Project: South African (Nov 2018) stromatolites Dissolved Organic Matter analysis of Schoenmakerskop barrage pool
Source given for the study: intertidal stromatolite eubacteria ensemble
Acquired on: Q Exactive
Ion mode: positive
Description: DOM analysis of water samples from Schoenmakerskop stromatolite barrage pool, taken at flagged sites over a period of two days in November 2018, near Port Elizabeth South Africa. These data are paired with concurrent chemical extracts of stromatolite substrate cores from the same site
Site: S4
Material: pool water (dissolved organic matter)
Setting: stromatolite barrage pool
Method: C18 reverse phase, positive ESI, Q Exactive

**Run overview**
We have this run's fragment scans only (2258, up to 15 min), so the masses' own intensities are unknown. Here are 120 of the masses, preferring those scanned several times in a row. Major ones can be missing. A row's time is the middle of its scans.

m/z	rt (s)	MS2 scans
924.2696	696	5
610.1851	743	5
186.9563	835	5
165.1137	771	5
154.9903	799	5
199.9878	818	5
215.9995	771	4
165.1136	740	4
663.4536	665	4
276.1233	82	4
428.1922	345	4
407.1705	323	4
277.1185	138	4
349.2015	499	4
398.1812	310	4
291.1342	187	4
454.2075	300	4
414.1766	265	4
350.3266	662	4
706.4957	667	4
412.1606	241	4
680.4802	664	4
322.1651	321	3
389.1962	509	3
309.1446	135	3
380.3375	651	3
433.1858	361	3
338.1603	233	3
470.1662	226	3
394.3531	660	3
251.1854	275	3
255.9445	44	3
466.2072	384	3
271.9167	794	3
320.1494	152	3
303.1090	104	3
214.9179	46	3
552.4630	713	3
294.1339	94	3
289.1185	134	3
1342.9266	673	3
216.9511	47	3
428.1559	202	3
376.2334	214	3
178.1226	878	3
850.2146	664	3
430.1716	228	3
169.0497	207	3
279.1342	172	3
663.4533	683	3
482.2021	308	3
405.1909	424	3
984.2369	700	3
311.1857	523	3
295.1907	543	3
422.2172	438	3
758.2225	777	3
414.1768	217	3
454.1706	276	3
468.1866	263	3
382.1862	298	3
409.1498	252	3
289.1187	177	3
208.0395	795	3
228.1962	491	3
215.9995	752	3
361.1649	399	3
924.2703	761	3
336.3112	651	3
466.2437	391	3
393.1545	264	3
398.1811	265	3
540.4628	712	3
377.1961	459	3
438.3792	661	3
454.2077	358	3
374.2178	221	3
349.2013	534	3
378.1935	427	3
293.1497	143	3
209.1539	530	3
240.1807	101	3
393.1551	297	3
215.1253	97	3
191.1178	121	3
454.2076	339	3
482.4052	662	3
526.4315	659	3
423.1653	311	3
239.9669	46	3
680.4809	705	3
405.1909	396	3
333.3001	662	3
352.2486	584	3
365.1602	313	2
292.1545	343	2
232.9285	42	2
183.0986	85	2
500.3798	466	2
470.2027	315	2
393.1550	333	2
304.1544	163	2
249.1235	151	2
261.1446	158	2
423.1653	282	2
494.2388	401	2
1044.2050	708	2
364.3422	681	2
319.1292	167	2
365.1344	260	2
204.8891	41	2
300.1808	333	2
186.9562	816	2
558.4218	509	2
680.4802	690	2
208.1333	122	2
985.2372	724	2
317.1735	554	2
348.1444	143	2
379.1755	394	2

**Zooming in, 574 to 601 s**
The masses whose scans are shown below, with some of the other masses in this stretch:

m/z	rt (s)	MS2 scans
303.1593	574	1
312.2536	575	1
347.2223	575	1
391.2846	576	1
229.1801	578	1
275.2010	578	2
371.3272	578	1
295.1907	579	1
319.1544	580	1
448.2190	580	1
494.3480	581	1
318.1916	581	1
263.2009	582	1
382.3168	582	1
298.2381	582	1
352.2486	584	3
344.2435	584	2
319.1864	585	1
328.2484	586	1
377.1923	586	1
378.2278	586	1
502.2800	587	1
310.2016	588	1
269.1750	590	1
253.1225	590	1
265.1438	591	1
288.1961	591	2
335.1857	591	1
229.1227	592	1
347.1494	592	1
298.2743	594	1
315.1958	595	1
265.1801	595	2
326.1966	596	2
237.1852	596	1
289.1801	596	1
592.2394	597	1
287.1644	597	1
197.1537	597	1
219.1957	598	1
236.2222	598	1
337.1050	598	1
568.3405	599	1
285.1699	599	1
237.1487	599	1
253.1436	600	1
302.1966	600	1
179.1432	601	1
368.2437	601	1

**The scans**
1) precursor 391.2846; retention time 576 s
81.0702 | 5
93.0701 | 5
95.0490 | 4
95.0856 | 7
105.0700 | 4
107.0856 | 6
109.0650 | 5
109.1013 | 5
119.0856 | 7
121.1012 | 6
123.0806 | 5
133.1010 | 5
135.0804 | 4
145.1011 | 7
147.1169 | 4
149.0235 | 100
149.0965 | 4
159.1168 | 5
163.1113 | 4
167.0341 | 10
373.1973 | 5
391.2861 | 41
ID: Ion C24H39O4+, likely [M+H]+ of C24H38O4; structure open.
Peaks: 81.0702 C6H9+; 93.0701 C7H9+; 95.0856 C7H11+; 105.0700 C8H9+; 107.0856 C8H11+; 109.0650 C7H9O+; 109.1013 C8H13+; 119.0856 C9H11+; 133.1010 C10H13+; 145.1011 C11H13+; 149.0235 C8H5O3+; 159.1168 C12H15+; 167.0341 C8H7O4+; 391.2861 C24H39O4+ precursor
Candidates for C24H38O4 [M+H]+, with the chance of each: 5% Dioctyl Phthalate, CCCCCCCCOC(=O)c1ccccc1C(=O)OCCCCCCCC; 4% 12-Ketolithocholic acid, CC(CCC(=O)O)C1CCC2C3CCC4CC(O)CCC4(C)C3CC(=O)C12C; 3% 2-hexadecoxycarbonylbenzoic acid, CCCCCCCCCCCCCCCCOC(=O)c1ccccc1C(=O)O; 88% not listed

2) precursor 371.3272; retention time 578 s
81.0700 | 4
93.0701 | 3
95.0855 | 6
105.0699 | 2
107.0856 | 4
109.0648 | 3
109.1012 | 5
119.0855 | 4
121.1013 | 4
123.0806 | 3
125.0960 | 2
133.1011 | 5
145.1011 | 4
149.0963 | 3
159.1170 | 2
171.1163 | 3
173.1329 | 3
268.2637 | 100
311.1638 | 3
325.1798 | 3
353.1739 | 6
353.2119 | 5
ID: The ion is C21H43N2O3+. A better scan would help confirm this.
Peaks: 81.0700 C6H9+; 95.0855 C7H11+; 107.0856 C8H11+; 109.1012 C8H13+; 119.0855 C9H11+; 133.1011 C10H13+; 268.2637 C17H34NO+

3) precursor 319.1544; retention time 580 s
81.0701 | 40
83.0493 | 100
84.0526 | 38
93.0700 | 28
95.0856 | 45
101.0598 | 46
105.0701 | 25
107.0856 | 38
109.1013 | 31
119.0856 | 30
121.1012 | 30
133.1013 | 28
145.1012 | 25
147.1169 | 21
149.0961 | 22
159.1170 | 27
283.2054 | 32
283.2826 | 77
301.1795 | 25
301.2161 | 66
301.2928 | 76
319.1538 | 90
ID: Tentative composition C18H23O5+. A better scan would help confirm this.
Peaks: 81.0701 C6H9+; 83.0493 C5H7O+; 93.0700 C7H9+; 95.0856 C7H11+; 101.0598 C5H9O2+; 105.0701 C8H9+; 107.0856 C8H11+; 109.1013 C8H13+; 119.0856 C9H11+; 133.1013 C10H13+; 145.1012 C11H13+; 147.1169 C11H15+; 149.0961 C10H13O+; 159.1170 C12H15+; 319.1538 C18H23O5+ precursor

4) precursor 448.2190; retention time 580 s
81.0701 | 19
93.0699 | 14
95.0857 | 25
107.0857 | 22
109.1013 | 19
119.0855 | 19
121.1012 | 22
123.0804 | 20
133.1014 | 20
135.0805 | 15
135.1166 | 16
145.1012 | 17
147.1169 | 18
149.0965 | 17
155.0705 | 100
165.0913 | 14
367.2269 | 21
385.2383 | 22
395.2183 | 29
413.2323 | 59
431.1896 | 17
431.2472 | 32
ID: [M+NH4]+ of C20H30O10; a weak lead is CC1CC(=O)OC(C)CC(=O)OC(C)CC(=O)OC(C)CC(=O)OC(C)CC(=O)O1 or something close to it. A better scan would help confirm this.
Peaks: 81.0701 C6H9+; 93.0699 C7H9+; 95.0857 C7H11+; 107.0857 C8H11+; 109.1013 C8H13+; 119.0855 C9H11+; 133.1014 C10H13+; 135.0805 C9H11O+; 135.1166 C10H15+; 145.1012 C11H13+; 147.1169 C11H15+; 149.0965 C10H13O+; 155.0705 C8H11O3+; 165.0913 C10H13O2+; 431.1896 C20H31O10+ (loss of NH3)
Candidates for C20H30O10 [M+NH4]+, with the chance of each: 37% CC1CC(=O)OC(C)CC(=O)OC(C)CC(=O)OC(C)CC(=O)OC(C)CC(=O)O1; 63% not listed

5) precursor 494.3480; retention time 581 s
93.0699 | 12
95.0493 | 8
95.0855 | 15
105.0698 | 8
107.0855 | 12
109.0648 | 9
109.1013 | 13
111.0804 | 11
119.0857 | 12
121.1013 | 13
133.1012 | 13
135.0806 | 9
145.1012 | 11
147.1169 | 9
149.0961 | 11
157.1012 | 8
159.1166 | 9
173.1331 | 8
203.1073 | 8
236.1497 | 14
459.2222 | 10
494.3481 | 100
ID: The ion is C28H48NO6+.
Peaks: 93.0699 C7H9+; 95.0493 C6H7O+; 95.0855 C7H11+; 105.0698 C8H9+; 107.0855 C8H11+; 109.0648 C7H9O+; 109.1013 C8H13+; 111.0804 C7H11O+; 119.0857 C9H11+; 133.1012 C10H13+; 135.0806 C9H11O+; 145.1012 C11H13+; 147.1169 C11H15+; 149.0961 C10H13O+; 157.1012 C12H13+; 159.1166 C12H15+; 173.1331 C13H17+; 203.1073 C13H15O2+; 236.1497 C10H22NO5+; 494.3481 C28H48NO6+ precursor

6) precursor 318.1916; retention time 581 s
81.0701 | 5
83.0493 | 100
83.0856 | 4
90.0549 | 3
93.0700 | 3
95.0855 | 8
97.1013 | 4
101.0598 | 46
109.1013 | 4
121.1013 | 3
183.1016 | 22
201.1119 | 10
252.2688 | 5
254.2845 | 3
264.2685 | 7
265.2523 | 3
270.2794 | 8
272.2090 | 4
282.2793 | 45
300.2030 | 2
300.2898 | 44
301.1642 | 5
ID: Ion C15H28NO6+, likely [M+NH4]+ of C15H24O6; structure open.
Peaks: 81.0701 C6H9+; 83.0493 C5H7O+; 83.0856 C6H11+; 95.0855 C7H11+; 101.0598 C5H9O2+; 109.1013 C8H13+; 183.1016 C10H15O3+; 201.1119 C10H17O4+; 301.1642 C15H25O6+ (loss of NH3)

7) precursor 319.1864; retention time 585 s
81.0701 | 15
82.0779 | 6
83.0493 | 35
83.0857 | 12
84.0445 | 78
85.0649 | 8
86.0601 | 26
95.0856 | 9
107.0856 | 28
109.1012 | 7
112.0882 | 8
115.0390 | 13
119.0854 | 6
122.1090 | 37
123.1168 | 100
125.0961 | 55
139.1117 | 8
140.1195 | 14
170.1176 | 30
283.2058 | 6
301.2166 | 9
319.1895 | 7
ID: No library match. Ranked ion formulas (unconfirmed): C14H27N2O6+ 0.56. Top candidate: [M+H]+ of C14H26N2O6. Under C14H27N2O6+: fragments: 170.1176 C9H16NO2+, 139.1117 C9H15O+, 125.0961 C8H13O+, 123.1168 C9H15+, 119.0854 C9H11+, 115.0390 C5H7O3+, 109.1012 C8H13+, 107.0856 C8H11+, 95.0856 C7H11+, 86.0601 C4H8NO+, 85.0649 C5H9O+, 84.0445 C4H6NO+, 83.0857 C6H11+, 83.0493 C5H7O+, 81.0701 C6H9+.

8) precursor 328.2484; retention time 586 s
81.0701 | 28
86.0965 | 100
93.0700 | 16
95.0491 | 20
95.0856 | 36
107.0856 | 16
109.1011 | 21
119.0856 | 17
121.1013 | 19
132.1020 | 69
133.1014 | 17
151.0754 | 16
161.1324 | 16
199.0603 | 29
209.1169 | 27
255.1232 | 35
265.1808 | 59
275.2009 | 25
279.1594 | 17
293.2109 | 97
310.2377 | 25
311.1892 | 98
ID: Ion C18H34NO4+, likely [M+H]+ of C18H33NO4; structure open. Likely class: Carboxylic acids and derivatives.
Peaks: 81.0701 C6H9+; 86.0965 C5H12N+; 93.0700 C7H9+; 95.0491 C6H7O+; 95.0856 C7H11+; 107.0856 C8H11+; 109.1011 C8H13+; 119.0856 C9H11+; 132.1020 C6H14NO2+; 133.1014 C10H13+; 151.0754 C9H11O2+; 161.1324 C12H17+; 265.1808 C16H25O3+; 275.2009 C18H27O2+ (loss of 2 H2O + NH3); 293.2109 C18H29O3+ (loss of H2O + NH3); 310.2377 C18H32NO3+ (loss of H2O)

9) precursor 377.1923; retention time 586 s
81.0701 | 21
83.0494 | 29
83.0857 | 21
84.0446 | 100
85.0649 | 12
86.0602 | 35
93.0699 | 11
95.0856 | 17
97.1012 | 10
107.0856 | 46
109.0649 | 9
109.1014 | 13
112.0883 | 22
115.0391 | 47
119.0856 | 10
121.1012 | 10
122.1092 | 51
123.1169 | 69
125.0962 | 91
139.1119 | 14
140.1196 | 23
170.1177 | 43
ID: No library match. Ranked ion formulas (unconfirmed): C16H29N2O8+ 0.60. Top candidate: [M+H]+ of C16H28N2O8. Under C16H29N2O8+: fragment formulas: 170.1177 C9H16NO2+, 139.1119 C9H15O+, 125.0962 C8H13O+, 123.1169 C9H15+, 119.0856 C9H11+, 115.0391 C5H7O3+, 109.1014 C8H13+, 109.0649 C7H9O+, 107.0856 C8H11+, 97.1012 C7H13+, 95.0856 C7H11+, 93.0699 C7H9+, 86.0602 C4H8NO+, 85.0649 C5H9O+, 84.0446 C4H6NO+, 83.0857 C6H11+, 83.0494 C5H7O+, 81.0701 C6H9+.

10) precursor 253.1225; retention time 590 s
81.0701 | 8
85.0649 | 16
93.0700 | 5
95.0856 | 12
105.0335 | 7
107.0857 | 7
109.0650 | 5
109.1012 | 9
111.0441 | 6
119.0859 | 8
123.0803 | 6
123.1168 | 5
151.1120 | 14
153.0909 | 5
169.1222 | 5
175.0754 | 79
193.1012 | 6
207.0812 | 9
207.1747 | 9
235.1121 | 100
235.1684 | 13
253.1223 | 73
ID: Ion C17H17O2+, likely [M+H]+ of C17H16O2; structure open. A better scan would help confirm this.
Peaks: 81.0701 C6H9+; 85.0649 C5H9O+; 93.0700 C7H9+; 95.0856 C7H11+; 105.0335 C7H5O+; 107.0857 C8H11+; 109.0650 C7H9O+; 111.0441 C6H7O2+; 119.0859 C9H11+; 153.0909 C9H13O2+; 175.0754 C11H11O2+ (loss of C6H6); 193.1012 C15H13+ (loss of C2H4O2); 207.0812 C15H11O+ (loss of C2H6O); 235.1121 C17H15O+ (loss of H2O); 253.1223 C17H17O2+ precursor

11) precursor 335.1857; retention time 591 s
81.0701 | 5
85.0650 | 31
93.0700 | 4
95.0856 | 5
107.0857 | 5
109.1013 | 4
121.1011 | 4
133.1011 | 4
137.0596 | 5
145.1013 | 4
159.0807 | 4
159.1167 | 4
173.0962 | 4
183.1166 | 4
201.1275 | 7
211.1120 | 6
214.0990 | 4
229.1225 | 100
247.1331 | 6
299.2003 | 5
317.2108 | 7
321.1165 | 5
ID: Ion C19H27O5+, likely [M+H]+ of C19H26O5; structure open. Likely class: Prenol lipids.
Peaks: 81.0701 C6H9+; 85.0650 C5H9O+; 93.0700 C7H9+; 95.0856 C7H11+; 107.0857 C8H11+; 109.1013 C8H13+; 133.1011 C10H13+; 137.0596 C8H9O2+; 145.1013 C11H13+; 159.0807 C11H11O+; 159.1167 C12H15+; 183.1166 C14H15+; 201.1275 C14H17O+; 229.1225 C15H17O2+; 247.1331 C15H19O3+ (loss of C4H8O2)

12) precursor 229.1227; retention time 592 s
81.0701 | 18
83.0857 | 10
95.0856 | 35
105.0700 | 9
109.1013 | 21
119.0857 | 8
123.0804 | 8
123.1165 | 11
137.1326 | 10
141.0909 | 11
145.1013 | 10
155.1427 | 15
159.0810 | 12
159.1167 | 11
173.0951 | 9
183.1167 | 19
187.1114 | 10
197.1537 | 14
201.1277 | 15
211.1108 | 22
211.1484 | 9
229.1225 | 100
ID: The ion is C15H17O2+.
Peaks: 81.0701 C6H9+; 83.0857 C6H11+; 95.0856 C7H11+; 105.0700 C8H9+; 109.1013 C8H13+; 119.0857 C9H11+; 141.0909 C8H13O2+ (loss of C7H4); 145.1013 C11H13+ (loss of C4H4O2); 159.0810 C11H11O+ (loss of C4H6O); 159.1167 C12H15+ (loss of C3H2O2); 173.0951 C12H13O+ (loss of C3H4O); 183.1167 C14H15+ (loss of CH2O2); 187.1114 C13H15O+ (loss of C2H2O); 201.1277 C14H17O+ (loss of CO); 211.1108 C15H15O+ (loss of H2O); 229.1225 C15H17O2+ precursor

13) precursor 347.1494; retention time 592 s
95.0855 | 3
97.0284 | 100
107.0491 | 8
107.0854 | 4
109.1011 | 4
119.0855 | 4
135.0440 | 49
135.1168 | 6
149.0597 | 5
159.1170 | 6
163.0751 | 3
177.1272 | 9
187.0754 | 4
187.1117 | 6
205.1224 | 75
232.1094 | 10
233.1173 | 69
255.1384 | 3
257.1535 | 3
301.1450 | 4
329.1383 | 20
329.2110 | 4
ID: The ion is C19H23O6+.
Peaks: 97.0284 C5H5O2+; 107.0491 C7H7O+; 109.1011 C8H13+; 135.0440 C8H7O2+; 135.1168 C10H15+; 149.0597 C9H9O2+; 159.1170 C12H15+; 177.1272 C12H17O+; 187.0754 C12H11O2+; 187.1117 C13H15O+; 205.1224 C13H17O2+; 232.1094 C14H16O3+•; 233.1173 C14H17O3+; 329.1383 C19H21O5+ (loss of H2O)

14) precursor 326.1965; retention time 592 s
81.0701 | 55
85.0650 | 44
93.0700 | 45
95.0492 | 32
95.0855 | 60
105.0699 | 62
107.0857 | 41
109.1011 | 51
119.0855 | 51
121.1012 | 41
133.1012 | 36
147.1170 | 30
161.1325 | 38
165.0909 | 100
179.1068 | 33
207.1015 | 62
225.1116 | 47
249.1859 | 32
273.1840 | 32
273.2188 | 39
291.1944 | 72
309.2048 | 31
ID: Ion C17H28NO5+, likely [M+NH4]+ of C17H24O5; structure open.
Peaks: 81.0701 C6H9+; 85.0650 C5H9O+; 93.0700 C7H9+; 95.0492 C6H7O+; 95.0855 C7H11+; 105.0699 C8H9+; 107.0857 C8H11+; 109.1011 C8H13+; 119.0855 C9H11+; 133.1012 C10H13+; 147.1170 C11H15+; 161.1325 C12H17+; 165.0909 C10H13O2+; 179.1068 C11H15O2+; 207.1015 C12H15O3+; 225.1116 C12H17O4+; 249.1859 C16H25O2+ (loss of CH3NO3)

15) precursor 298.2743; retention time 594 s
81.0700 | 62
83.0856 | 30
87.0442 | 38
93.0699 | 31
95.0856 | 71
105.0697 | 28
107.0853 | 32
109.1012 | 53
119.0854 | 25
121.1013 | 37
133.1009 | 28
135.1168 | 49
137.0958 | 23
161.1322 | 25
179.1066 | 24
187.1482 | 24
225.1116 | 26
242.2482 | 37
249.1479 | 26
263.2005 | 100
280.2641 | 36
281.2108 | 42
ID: Ion C18H36NO2+, likely [M+H]+ of C18H35NO2; structure open.
Peaks: 81.0700 C6H9+; 83.0856 C6H11+; 87.0442 C4H7O2+; 93.0699 C7H9+; 95.0856 C7H11+; 105.0697 C8H9+; 107.0853 C8H11+; 109.1012 C8H13+; 119.0854 C9H11+; 133.1009 C10H13+; 135.1168 C10H15+; 137.0958 C9H13O+; 161.1322 C12H17+; 242.2482 C15H32NO+ (loss of C3H4O); 280.2641 C18H34NO+ (loss of H2O)

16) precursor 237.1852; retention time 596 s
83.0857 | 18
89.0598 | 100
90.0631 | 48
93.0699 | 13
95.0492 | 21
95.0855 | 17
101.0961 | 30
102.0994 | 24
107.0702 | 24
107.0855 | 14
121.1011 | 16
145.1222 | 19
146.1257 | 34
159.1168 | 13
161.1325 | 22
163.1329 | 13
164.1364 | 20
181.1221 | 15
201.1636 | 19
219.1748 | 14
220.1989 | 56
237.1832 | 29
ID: Ion C15H25O2+, likely [M+H]+ of C15H24O2; structure open.
Peaks: 83.0857 C6H11+; 93.0699 C7H9+; 95.0492 C6H7O+; 95.0855 C7H11+; 101.0961 C6H13O+; 107.0855 C8H11+; 145.1222 C8H17O2+ (loss of C7H8); 159.1168 C12H15+; 161.1325 C12H17+ (loss of C3H8O2); 181.1221 C11H17O2+ (loss of C4H8); 201.1636 C15H21+ (loss of 2 H2O); 219.1748 C15H23O+ (loss of H2O); 237.1832 C15H25O2+ precursor

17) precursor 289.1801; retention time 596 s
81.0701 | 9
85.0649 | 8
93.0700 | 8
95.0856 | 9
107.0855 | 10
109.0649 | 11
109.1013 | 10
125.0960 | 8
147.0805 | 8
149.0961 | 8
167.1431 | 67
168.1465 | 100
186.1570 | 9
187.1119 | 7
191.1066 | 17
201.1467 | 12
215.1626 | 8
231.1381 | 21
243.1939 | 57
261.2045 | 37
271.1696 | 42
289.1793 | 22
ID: Tentative composition C18H25O3+.

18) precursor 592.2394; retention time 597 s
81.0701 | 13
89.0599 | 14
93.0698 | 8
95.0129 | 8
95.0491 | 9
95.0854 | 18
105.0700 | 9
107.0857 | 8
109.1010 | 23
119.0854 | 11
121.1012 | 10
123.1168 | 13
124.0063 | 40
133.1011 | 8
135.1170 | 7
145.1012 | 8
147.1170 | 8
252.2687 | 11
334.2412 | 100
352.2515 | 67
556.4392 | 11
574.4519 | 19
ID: The ion is C29H38NO12+. A better scan would help confirm this.

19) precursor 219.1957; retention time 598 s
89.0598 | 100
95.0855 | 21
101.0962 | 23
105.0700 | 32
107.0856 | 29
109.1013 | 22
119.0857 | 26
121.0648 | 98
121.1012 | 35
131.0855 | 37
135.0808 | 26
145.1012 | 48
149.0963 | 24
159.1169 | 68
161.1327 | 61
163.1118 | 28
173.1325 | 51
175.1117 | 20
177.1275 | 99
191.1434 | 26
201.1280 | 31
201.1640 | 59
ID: The ion is C12H27O3+. A better scan would help confirm this.

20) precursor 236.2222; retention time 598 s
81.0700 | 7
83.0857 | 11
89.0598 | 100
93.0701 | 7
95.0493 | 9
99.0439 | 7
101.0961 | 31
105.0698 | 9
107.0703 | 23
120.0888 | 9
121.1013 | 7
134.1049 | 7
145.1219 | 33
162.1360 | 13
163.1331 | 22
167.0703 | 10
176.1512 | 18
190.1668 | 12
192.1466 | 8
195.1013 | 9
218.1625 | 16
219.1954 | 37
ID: Ion C12H30NO3+, likely [M+NH4]+ of C12H26O3; structure open. Likely class: Organooxygen compounds.
Peaks: 81.0700 C6H9+; 83.0857 C6H11+; 93.0701 C7H9+; 101.0961 C6H13O+; 107.0703 C4H11O3+; 163.1331 C8H19O3+ (loss of C4H11N); 219.1954 C12H27O3+ (loss of NH3)
Candidates for C12H26O3 [M+NH4]+, with the chance of each: 50% 1-[2-(2-butoxyethoxy)ethoxy]butane, CCCCOCCOCCOCCCC; 50% not listed

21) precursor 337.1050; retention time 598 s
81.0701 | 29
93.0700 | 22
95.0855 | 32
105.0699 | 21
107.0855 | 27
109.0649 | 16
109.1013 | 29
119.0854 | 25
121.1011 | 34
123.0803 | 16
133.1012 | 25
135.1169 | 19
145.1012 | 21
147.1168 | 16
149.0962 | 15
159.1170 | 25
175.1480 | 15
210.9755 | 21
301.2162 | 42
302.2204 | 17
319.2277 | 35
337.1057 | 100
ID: Tentative composition C18H18NaO5+.
Peaks: 81.0701 C6H9+; 93.0700 C7H9+; 95.0855 C7H11+; 105.0699 C8H9+; 107.0855 C8H11+; 109.0649 C7H9O+; 109.1013 C8H13+; 119.0854 C9H11+; 133.1012 C10H13+; 135.1169 C10H15+; 145.1012 C11H13+; 147.1168 C11H15+; 149.0962 C10H13O+; 159.1170 C12H15+; 337.1057 C18H18NaO5+ precursor

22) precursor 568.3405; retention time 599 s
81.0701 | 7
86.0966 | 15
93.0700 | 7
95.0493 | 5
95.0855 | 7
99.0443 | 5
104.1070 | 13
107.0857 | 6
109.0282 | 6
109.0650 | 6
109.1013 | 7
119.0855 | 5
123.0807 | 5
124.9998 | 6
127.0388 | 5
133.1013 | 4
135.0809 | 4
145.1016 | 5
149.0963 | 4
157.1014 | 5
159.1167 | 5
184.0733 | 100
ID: lysophosphatidylcholine; LPC 22:6; C30H50NO7P; [M+H]+.
Peaks: 81.0701 C6H9+; 86.0966 C5H12N+; 93.0700 C7H9+; 95.0493 C6H7O+; 95.0855 C7H11+; 99.0443 C5H7O2+; 104.1070 C5H14NO+; 107.0857 C8H11+; 109.0282 C6H5O2+; 109.0650 C7H9O+; 109.1013 C8H13+; 119.0855 C9H11+; 124.9998 C2H6O4P+; 127.0388 C6H7O3+; 133.1013 C10H13+; 135.0809 C9H11O+; 145.1016 C11H13+; 149.0963 C10H13O+; 157.1014 C12H13+; 159.1167 C12H15+; 184.0733 C5H15NO4P+

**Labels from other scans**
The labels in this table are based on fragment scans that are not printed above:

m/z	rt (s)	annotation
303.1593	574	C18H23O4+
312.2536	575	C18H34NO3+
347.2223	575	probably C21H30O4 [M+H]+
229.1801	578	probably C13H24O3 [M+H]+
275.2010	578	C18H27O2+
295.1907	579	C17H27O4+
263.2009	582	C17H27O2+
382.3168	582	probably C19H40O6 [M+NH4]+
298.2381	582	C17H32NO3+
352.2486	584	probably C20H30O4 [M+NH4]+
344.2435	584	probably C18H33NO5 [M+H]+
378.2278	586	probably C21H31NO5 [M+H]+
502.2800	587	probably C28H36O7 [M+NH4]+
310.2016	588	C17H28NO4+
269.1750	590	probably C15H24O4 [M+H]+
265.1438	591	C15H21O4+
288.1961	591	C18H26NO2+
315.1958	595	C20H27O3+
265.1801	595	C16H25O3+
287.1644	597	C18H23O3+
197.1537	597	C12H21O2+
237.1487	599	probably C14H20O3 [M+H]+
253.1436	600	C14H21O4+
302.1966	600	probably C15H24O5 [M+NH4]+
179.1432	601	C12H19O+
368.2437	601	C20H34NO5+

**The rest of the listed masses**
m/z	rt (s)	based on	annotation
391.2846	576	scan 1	probably C24H38O4 [M+H]+
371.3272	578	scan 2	probably C21H43N2O3+
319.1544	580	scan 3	tentatively C18H23O5+
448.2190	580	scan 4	tentatively CC1CC(=O)OC(C)CC(=O)OC(C)CC(=O)OC(C)CC(=O)OC(C)CC(=O)O1 or an isomer, C20H30O10 [M+NH4]+, usually a lab contaminant
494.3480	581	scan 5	C28H48NO6+
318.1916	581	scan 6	probably C15H24O6 [M+NH4]+
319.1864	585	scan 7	unassigned
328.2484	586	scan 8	probably C18H33NO4 [M+H]+
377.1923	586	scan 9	unassigned
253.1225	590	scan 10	probably C17H16O2 [M+H]+
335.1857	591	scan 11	probably C19H26O5 [M+H]+
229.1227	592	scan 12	C15H17O2+
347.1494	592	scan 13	C19H23O6+
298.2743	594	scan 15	probably C18H35NO2 [M+H]+
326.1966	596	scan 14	probably C17H24O5 [M+NH4]+
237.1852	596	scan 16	probably C15H24O2 [M+H]+
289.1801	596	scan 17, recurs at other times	tentatively C18H25O3+ (perhaps background, or a peak's tail)
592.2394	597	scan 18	probably C29H38NO12+
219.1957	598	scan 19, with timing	probably [M+H]+ of the molecule that gives 236.2222 (C12H26O3)
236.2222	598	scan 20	probably C12H26O3 [M+NH4]+
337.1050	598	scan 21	tentatively C18H18NaO5+
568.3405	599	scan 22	LPC 22:6, C30H50NO7P [M+H]+
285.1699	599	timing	probably [M+H]+ of the molecule that gives 302.1966 (C15H24O5)

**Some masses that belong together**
- At 598 s, 2 masses probably come from one molecule, C12H26O3: 236.2222 [M+NH4]+ and 219.1957 [M+H]+.
- At 600 s, 2 masses probably come from one molecule, C15H24O5: 302.1966 [M+NH4]+ and 285.1699 [M+H]+.